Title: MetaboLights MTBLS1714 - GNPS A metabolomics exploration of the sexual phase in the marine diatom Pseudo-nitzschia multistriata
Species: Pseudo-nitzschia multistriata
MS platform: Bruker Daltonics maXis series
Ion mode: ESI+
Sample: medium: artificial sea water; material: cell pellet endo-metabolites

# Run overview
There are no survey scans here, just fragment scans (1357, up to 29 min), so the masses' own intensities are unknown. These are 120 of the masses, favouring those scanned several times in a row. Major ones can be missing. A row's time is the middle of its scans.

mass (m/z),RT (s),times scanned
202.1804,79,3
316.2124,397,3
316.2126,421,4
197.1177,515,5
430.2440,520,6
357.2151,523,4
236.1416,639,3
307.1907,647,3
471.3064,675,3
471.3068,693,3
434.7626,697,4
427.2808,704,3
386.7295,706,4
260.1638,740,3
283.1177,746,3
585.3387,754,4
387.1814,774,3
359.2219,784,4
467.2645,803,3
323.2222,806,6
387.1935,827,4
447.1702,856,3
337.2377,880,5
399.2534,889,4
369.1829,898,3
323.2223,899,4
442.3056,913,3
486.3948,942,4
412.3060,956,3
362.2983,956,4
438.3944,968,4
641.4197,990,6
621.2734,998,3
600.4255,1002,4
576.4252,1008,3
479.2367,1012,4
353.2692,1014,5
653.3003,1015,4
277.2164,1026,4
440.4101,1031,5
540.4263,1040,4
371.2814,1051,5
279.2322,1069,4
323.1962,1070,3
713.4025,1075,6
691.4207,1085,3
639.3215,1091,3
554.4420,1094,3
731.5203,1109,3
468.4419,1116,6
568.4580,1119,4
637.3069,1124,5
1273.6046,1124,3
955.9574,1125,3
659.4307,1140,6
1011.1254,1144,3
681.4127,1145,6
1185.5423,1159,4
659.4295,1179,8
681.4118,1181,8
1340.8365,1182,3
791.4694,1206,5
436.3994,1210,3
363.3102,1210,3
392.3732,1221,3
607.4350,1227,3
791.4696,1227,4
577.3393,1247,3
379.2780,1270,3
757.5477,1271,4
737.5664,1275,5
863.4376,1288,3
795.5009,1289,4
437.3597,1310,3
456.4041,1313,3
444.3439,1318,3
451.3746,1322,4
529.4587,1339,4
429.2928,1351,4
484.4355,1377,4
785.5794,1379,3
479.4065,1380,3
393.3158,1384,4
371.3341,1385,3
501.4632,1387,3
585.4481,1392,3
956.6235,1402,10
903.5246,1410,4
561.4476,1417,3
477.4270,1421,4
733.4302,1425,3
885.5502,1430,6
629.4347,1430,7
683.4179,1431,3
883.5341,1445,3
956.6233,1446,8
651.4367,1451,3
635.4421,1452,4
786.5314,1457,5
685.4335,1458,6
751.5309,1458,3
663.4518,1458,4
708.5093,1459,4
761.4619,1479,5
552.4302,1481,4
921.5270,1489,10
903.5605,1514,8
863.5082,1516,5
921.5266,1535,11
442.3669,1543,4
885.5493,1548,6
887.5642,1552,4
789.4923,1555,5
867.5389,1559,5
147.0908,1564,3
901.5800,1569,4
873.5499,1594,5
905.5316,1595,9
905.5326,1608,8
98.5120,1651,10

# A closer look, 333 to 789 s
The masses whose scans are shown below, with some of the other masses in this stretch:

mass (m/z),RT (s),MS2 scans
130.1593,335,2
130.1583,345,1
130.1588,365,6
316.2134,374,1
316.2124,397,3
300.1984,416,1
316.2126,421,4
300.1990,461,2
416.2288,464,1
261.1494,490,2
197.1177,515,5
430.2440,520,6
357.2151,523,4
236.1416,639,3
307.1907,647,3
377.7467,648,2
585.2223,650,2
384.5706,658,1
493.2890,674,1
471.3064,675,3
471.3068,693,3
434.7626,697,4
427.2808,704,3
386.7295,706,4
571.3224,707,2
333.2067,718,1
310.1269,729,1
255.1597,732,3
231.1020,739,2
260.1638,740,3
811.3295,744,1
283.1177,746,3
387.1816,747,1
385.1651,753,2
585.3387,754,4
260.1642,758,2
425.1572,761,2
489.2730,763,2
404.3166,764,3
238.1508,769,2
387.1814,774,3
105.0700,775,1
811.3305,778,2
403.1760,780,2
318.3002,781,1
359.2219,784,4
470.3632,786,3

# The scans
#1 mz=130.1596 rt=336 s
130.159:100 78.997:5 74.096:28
Ion formula probably C8H20N+.
Peaks: 74.096 C4H12N+; 130.159 C8H20N+ (precursor)

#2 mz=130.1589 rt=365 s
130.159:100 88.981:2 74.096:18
The ion is C8H20N+.
Peaks: 74.096 C4H12N+; 130.159 C8H20N+ (precursor)

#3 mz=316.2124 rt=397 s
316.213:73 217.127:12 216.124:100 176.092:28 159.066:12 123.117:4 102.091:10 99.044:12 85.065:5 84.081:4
Tentatively COC(=O)CCC(=O)OCCN1C(C)(C)CC(O)CC1(C)C (C16H29NO5, [M+H]+).
Possible structures for C16H29NO5 [M+H]+ (probability): 65% COC(=O)CCC(=O)OCCN1C(C)(C)CC(O)CC1(C)C; 6% C=C(CC(=O)OC)OOCCN1C(C)(C)CC(O)CC1(C)C; 3% COC(=O)CCC(=O)OCCN1C(C)(C)CCC(O)C1(C)C; 26% not listed
Peaks: 84.081 C5H10N+; 85.065 C5H9O+; 99.044 C5H7O2+; 102.091 C5H12NO+; 123.117 C9H15+; 159.066 C7H11O4+; 176.092 C7H14NO4+; 216.124 C10H18NO4+; 316.213 C16H30NO5+ (precursor)

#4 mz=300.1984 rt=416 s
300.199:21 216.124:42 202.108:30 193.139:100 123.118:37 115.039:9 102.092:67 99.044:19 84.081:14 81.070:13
Low-mass fragments fit 123.118 C9H15+, 102.092 C5H12NO+, 84.081 C5H10N+, 81.070 C6H9+.

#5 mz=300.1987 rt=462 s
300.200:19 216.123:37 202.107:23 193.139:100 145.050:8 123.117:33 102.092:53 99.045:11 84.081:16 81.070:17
Low-mass fragments fit 123.117 C9H15+, 99.045 C5H7O2+, 84.081 C5H10N+, 81.070 C6H9+. Commonly read as 84.081 (lysine or pipecolate immonium), though other structures fit.

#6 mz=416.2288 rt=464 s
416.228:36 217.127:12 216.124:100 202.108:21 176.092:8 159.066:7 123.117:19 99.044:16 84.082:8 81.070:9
Ion C20H34NO8+, likely [M+H]+ of C20H33NO8; structure open.
Possible structures for C20H33NO8 [M+H]+ (probability): 17% COC(=O)CCC(=O)OCCN1C(C)(C)CC(OC(=O)CCC(=O)O)CC1(C)C (in silico); 83% not listed
Peaks: 81.070 C6H9+; 84.082 C5H10N+; 99.044 C5H7O2+; 123.117 C9H15+; 159.066 C7H11O4+; 176.092 C7H14NO4+; 202.108 C9H16NO4+; 216.124 C10H18NO4+; 416.228 C20H34NO8+ (precursor)

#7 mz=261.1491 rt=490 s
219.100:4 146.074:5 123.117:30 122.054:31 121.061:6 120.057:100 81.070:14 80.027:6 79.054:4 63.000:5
Low-mass fragments fit 123.117 C9H15+, 81.070 C6H9+.

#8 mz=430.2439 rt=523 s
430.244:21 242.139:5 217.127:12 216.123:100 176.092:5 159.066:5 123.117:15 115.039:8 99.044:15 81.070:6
Likely COC(=O)CCC(=O)OCCN1C(C)(C)CC(OC(=O)CCC(=O)OC)CC1(C)C (C21H35NO8, [M+H]+). Likely class: Carboxylic acids and derivatives.
Possible structures for C21H35NO8 [M+H]+ (probability): 78% COC(=O)CCC(=O)OCCN1C(C)(C)CC(OC(=O)CCC(=O)OC)CC1(C)C; 22% not listed
Peaks: 81.070 C6H9+; 99.044 C5H7O2+; 115.039 C5H7O3+; 123.117 C9H15+; 159.066 C7H11O4+; 176.092 C7H14NO4+; 216.123 C10H18NO4+; 242.139 C12H20NO4+; 430.244 C21H36NO8+ (precursor)

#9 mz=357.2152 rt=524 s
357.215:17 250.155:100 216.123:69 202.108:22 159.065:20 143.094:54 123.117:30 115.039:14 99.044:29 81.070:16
Low-mass fragments fit 123.117 C9H15+, 115.039 C5H7O3+, 81.070 C6H9+.

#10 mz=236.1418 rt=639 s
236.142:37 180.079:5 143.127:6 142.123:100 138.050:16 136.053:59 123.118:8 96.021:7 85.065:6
Low-mass fragments fit 142.123 C8H16NO+, 123.118 C9H15+.

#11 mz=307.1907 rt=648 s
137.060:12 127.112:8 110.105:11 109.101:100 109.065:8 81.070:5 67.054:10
The ion is C18H27O4+.
Peaks: 67.054 C5H7+; 81.070 C6H9+; 109.065 C7H9O+; 109.101 C8H13+; 127.112 C8H15O+; 137.060 C8H9O2+

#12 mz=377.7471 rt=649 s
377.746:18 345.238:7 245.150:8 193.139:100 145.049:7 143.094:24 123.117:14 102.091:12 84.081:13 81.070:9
Low-mass fragments fit 123.117 C9H15+, 84.081 C5H10N+, 81.070 C6H9+.

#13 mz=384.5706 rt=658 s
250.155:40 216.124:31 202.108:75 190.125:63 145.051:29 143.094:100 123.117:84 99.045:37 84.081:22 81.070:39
Low-mass fragments fit 123.117 C9H15+, 99.045 C5H7O2+, 84.081 C5H10N+, 81.070 C6H9+. Commonly read as 84.081 (lysine or pipecolate immonium), though other structures fit.

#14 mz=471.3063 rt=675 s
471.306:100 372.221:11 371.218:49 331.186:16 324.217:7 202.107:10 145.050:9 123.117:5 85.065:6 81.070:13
Low-mass fragments fit 123.117 C9H15+, 81.070 C6H9+. Ranked ion formulas (unconfirmed): C24H43N2O7+ 0.22.

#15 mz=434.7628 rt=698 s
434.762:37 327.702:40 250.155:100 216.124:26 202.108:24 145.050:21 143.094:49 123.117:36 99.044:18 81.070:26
Low-mass fragments fit 123.117 C9H15+, 81.070 C6H9+.

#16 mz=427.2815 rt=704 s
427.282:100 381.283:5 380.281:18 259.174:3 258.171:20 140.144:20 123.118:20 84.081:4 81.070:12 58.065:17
Ion formula probably C22H39N2O6+.
Peaks: 58.065 C3H8N+; 81.070 C6H9+; 84.081 C5H10N+; 123.118 C9H15+; 140.144 C9H18N+; 258.171 C13H24NO4+; 427.282 C22H39N2O6+ (precursor)

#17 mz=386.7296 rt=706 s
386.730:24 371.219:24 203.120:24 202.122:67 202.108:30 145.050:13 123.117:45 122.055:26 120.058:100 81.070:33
Low-mass fragments fit 123.117 C9H15+, 81.070 C6H9+.

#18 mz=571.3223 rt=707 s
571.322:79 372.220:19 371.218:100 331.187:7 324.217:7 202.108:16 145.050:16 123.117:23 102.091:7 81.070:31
Low-mass fragments fit 123.117 C9H15+, 81.070 C6H9+.

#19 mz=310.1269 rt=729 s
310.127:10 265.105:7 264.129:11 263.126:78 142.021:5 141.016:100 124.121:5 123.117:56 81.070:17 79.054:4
Ion formula probably C13H21NNaO6+.
Peaks: 79.054 C6H7+; 81.070 C6H9+; 123.117 C9H15+; 141.016 C4H6NaO4+; 265.105 C12H18NaO5+; 310.127 C13H21NNaO6+ (precursor)

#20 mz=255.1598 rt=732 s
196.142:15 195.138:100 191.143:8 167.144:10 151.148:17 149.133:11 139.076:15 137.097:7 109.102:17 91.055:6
The ion is C14H23O4+.
Peaks: 91.055 C7H7+; 109.102 C8H13+; 137.097 C9H13O+; 139.076 C8H11O2+; 149.133 C11H17+; 151.148 C11H19+; 167.144 C11H19O+; 191.143 C13H19O+; 195.138 C12H19O2+

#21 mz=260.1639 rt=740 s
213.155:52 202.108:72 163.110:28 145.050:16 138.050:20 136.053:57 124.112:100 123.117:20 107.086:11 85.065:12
Low-mass fragments fit 124.112 C8H14N+, 123.117 C9H15+, 107.086 C8H11+.

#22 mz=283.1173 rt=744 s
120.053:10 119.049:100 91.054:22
Ranked ion formulas (unconfirmed): C14H19O6+ 0.74. If right, neutral C14H18O6, [M+H]+. Under C14H19O6+: fragment formulas: 119.049 C8H7O+, 91.054 C7H7+.

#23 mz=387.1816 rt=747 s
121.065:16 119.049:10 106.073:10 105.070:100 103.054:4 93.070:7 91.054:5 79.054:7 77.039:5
Tentatively Cc1ccc(C2OC3COC(c4ccc(C)cc4)OC3C(C(O)CO)O2)cc1 (C22H26O6, [M+H]+).
Possible structures for C22H26O6 [M+H]+ (probability): 51% Cc1ccc(C2OC3COC(c4ccc(C)cc4)OC3C(C(O)CO)O2)cc1; 5% Cc1ccc(C2OCC(C3OC(c4ccc(C)cc4)OC3C(O)CO)O2)cc1; 4% Cc1ccc(C2OCC(C(O)C(O)C3COC(c4ccc(C)cc4)O3)O2)cc1; 40% not listed
Peaks: 77.039 C6H5+; 79.054 C6H7+; 91.054 C7H7+; 93.070 C7H9+; 103.054 C8H7+; 105.070 C8H9+; 119.049 C8H7O+; 121.065 C8H9O+

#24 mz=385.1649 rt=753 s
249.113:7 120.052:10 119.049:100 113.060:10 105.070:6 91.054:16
Ion C22H25O6+, likely [M+H]+ of C22H24O6; structure open. Likely class: Benzene and substituted derivatives.
Possible structures for C22H24O6 [M+H]+ (probability): 18% COC1CC(OC(=O)c2ccc(C)cc2)C(COC(=O)c2ccc(C)cc2)O1; 4% COC1CC(OC(=O)c2ccc(C)cc2)C(OC(=O)c2ccc(C)cc2)CO1; 78% not listed
Peaks: 91.054 C7H7+; 105.070 C8H9+; 113.060 C6H9O2+; 119.049 C8H7O+; 249.113 C14H17O4+

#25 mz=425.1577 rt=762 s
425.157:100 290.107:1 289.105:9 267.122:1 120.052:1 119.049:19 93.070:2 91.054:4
Ion C22H26NaO7+, likely [M+Na]+ of C22H26O7; structure open. Likely class: Benzene and substituted derivatives.
Peaks: 91.054 C7H7+; 93.070 C7H9+; 119.049 C8H7O+; 267.122 C14H19O5+; 289.105 C14H18NaO5+; 425.157 C22H26NaO7+ (precursor)

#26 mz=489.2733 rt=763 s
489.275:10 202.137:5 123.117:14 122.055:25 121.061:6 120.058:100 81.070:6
Low-mass fragments fit 123.117 C9H15+, 81.070 C6H9+.

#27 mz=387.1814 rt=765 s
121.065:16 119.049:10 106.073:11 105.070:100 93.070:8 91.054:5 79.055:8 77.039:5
Tentatively Cc1ccc(C2OC3COC(c4ccc(C)cc4)OC3C(C(O)CO)O2)cc1 (C22H26O6, [M+H]+).
Possible structures for C22H26O6 [M+H]+ (probability): 51% Cc1ccc(C2OC3COC(c4ccc(C)cc4)OC3C(C(O)CO)O2)cc1; 5% Cc1ccc(C2OCC(C3OC(c4ccc(C)cc4)OC3C(O)CO)O2)cc1; 4% Cc1ccc(C2OCC(C(O)C(O)C3COC(c4ccc(C)cc4)O3)O2)cc1; 40% not listed
Peaks: 77.039 C6H5+; 79.055 C6H7+; 91.054 C7H7+; 93.070 C7H9+; 105.070 C8H9+; 119.049 C8H7O+; 121.065 C8H9O+

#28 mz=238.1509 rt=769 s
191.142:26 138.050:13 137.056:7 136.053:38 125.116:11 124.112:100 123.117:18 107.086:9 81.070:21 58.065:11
Low-mass fragments fit 124.112 C8H14N+, 58.065 C3H8N+.

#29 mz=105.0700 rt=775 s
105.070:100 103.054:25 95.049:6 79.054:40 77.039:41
The ion is C8H9+.
Peaks: 77.039 C6H5+; 79.054 C6H7+; 105.070 C8H9+ (precursor)

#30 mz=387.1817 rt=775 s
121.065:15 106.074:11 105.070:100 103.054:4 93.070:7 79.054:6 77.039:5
Tentatively Cc1ccc(C2OC3COC(c4ccc(C)cc4)OC3C(C(O)CO)O2)cc1 (C22H26O6, [M+H]+).
Possible structures for C22H26O6 [M+H]+ (probability): 51% Cc1ccc(C2OC3COC(c4ccc(C)cc4)OC3C(C(O)CO)O2)cc1; 5% Cc1ccc(C2OCC(C3OC(c4ccc(C)cc4)OC3C(O)CO)O2)cc1; 4% Cc1ccc(C2OCC(C(O)C(O)C3COC(c4ccc(C)cc4)O3)O2)cc1; 40% not listed
Peaks: 77.039 C6H5+; 79.054 C6H7+; 93.070 C7H9+; 103.054 C8H7+; 105.070 C8H9+; 121.065 C8H9O+

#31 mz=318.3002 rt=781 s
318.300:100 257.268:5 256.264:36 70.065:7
The ion is C18H40NO3+.
Possible structures for C18H39NO3 [M+H]+ (probability): 12% N,N-bis(3-hydroxypropyl)dodecan-1-amine oxide, CCCCCCCCCCCC[N+]([O-])(CCCO)CCCO; 88% not listed
Peaks: 70.065 C4H8N+; 256.264 C16H34NO+; 318.300 C18H40NO3+ (precursor)

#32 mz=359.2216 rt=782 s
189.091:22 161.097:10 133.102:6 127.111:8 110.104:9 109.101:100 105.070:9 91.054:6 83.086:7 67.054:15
Ion C22H31O4+, likely [M+H]+ of C22H30O4; structure open.
Peaks: 67.054 C5H7+; 83.086 C6H11+; 91.054 C7H7+; 105.070 C8H9+; 109.101 C8H13+; 127.111 C8H15O+; 133.102 C10H13+; 161.097 C11H13O+; 189.091 C12H13O2+

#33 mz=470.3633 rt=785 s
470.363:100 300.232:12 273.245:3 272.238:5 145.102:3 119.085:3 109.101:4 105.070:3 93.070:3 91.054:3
The ion is C30H48NO3+. This scan alone may not settle the call.
Peaks: 91.054 C7H7+; 93.070 C7H9+; 105.070 C8H9+; 109.101 C8H13+; 119.085 C9H11+; 145.102 C11H13+; 272.238 C19H30N+; 273.245 C19H31N+•; 300.232 C20H30NO+; 470.363 C30H48NO3+ (precursor)

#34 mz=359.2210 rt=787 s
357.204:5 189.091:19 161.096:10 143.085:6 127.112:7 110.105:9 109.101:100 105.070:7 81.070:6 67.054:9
Ion C22H31O4+, likely [M+H]+ of C22H30O4; structure open.
Peaks: 67.054 C5H7+; 81.070 C6H9+; 105.070 C8H9+; 109.101 C8H13+; 127.112 C8H15O+; 143.085 C11H11+; 161.096 C11H13O+; 189.091 C12H13O2+

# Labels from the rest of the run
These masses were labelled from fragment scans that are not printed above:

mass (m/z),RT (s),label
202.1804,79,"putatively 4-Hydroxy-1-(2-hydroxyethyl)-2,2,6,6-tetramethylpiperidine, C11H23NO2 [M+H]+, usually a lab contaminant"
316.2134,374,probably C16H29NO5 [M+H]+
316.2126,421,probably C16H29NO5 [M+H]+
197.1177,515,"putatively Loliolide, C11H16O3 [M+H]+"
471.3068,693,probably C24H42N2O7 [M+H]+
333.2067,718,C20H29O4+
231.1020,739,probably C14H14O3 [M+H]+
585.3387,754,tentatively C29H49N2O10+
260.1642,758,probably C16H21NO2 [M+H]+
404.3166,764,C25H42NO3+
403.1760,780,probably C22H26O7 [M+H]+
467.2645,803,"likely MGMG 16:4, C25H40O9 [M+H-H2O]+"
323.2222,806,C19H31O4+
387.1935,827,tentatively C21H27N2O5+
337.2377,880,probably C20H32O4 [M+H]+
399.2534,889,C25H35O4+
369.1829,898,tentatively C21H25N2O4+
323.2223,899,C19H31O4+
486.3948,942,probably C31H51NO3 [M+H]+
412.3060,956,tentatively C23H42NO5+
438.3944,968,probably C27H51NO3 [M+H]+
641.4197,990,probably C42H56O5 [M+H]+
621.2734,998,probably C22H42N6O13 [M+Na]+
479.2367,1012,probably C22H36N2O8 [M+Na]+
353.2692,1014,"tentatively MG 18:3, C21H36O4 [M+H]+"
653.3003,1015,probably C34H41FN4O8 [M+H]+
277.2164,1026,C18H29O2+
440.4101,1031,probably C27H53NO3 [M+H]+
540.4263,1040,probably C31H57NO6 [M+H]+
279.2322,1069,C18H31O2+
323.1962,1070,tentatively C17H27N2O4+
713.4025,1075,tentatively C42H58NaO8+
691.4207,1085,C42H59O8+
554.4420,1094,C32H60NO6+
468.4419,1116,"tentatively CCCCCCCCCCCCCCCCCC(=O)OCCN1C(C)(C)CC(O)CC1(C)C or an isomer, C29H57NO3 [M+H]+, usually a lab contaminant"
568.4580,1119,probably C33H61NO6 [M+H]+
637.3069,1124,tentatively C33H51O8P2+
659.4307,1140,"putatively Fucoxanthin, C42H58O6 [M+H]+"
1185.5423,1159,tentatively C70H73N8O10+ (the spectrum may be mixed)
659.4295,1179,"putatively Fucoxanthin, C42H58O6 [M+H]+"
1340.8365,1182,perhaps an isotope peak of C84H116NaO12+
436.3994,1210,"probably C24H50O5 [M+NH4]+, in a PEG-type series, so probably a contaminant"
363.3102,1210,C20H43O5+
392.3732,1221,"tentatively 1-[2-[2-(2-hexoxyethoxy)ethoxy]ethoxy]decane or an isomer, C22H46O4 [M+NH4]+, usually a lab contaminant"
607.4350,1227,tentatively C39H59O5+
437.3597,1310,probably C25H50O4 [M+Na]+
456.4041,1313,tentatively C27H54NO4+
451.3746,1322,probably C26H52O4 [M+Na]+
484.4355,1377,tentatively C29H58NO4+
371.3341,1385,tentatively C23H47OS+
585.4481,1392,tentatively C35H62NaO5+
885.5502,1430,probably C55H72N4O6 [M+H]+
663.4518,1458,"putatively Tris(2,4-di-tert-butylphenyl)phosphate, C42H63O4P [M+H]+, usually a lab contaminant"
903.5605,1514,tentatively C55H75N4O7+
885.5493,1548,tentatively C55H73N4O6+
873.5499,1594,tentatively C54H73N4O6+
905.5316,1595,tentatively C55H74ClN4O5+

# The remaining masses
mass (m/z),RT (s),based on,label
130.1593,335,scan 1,tentatively C8H20N+
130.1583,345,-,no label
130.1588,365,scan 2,C8H20N+
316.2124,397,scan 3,"tentatively COC(=O)CCC(=O)OCCN1C(C)(C)CC(O)CC1(C)C, C16H29NO5 [M+H]+, usually a lab contaminant"
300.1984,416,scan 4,no label
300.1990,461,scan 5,no label
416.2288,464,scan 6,probably C20H33NO8 [M+H]+
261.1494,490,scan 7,no label
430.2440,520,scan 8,"likely COC(=O)CCC(=O)OCCN1C(C)(C)CC(OC(=O)CCC(=O)OC)CC1(C)C, C21H35NO8 [M+H]+, usually a lab contaminant"
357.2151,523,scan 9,no label
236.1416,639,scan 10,no label
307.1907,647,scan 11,C18H27O4+
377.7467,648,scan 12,no label
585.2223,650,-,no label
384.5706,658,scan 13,no label
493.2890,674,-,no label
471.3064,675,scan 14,no label
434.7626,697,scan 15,no label
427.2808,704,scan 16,tentatively C22H39N2O6+
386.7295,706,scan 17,no label
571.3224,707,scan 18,no label
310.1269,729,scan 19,tentatively C13H21NNaO6+
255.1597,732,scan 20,C14H23O4+
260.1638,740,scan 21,no label
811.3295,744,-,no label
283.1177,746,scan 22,no label
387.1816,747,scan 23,"tentatively Cc1ccc(C2OC3COC(c4ccc(C)cc4)OC3C(C(O)CO)O2)cc1, C22H26O6 [M+H]+"
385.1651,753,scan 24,probably C22H24O6 [M+H]+
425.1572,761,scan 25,probably C22H26O7 [M+Na]+
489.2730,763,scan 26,no label
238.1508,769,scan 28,no label
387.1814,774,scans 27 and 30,"tentatively Cc1ccc(C2OC3COC(c4ccc(C)cc4)OC3C(C(O)CO)O2)cc1, C22H26O6 [M+H]+"
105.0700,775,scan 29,C8H9+
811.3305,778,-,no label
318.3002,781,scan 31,C18H40NO3+
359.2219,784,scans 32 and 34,probably C22H30O4 [M+H]+
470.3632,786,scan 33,probably C30H48NO3+
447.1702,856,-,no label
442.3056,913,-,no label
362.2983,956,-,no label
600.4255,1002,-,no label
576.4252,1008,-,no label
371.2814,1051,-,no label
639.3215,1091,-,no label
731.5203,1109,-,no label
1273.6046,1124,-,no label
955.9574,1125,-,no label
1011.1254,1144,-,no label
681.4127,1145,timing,probably [M+Na]+ of the molecule that gives 659.4307 (putatively Fucoxanthin)
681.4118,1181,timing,probably [M+Na]+ of the molecule that gives 659.4295 (putatively Fucoxanthin)
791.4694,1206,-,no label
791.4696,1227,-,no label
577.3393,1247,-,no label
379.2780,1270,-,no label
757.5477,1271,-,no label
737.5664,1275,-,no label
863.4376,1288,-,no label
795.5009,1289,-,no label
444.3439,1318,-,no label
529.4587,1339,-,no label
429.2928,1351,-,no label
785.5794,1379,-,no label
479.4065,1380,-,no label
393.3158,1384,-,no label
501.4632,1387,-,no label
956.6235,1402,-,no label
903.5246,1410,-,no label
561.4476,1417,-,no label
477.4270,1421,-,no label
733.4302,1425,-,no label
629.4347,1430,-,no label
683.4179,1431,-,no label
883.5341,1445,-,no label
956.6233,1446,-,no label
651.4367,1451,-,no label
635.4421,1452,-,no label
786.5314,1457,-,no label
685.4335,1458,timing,"probably [M+Na]+ of the molecule that gives 663.4518 (putatively Tris(2,4-di-tert-butylphenyl)phosphate), usually a lab contaminant"
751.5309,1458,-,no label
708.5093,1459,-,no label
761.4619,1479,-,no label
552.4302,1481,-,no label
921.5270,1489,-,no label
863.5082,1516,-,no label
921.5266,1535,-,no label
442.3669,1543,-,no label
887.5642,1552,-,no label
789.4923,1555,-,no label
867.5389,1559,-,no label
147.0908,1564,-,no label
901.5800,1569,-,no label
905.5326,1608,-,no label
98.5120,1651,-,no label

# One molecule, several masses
- At 1140 s, 2 masses probably come from one molecule, putatively Fucoxanthin (C42H58O6): 659.4307 [M+H]+ and 681.4127 [M+Na]+.
- At 1179 s, 2 masses probably come from one molecule, putatively Fucoxanthin (C42H58O6): 659.4295 [M+H]+ and 681.4118 [M+Na]+.
- At 1458 s, 2 masses probably come from one molecule, putatively Tris(2,4-di-tert-butylphenyl)phosphate (C42H63O4P), usually a lab contaminant: 663.4518 [M+H]+ and 685.4335 [M+Na]+.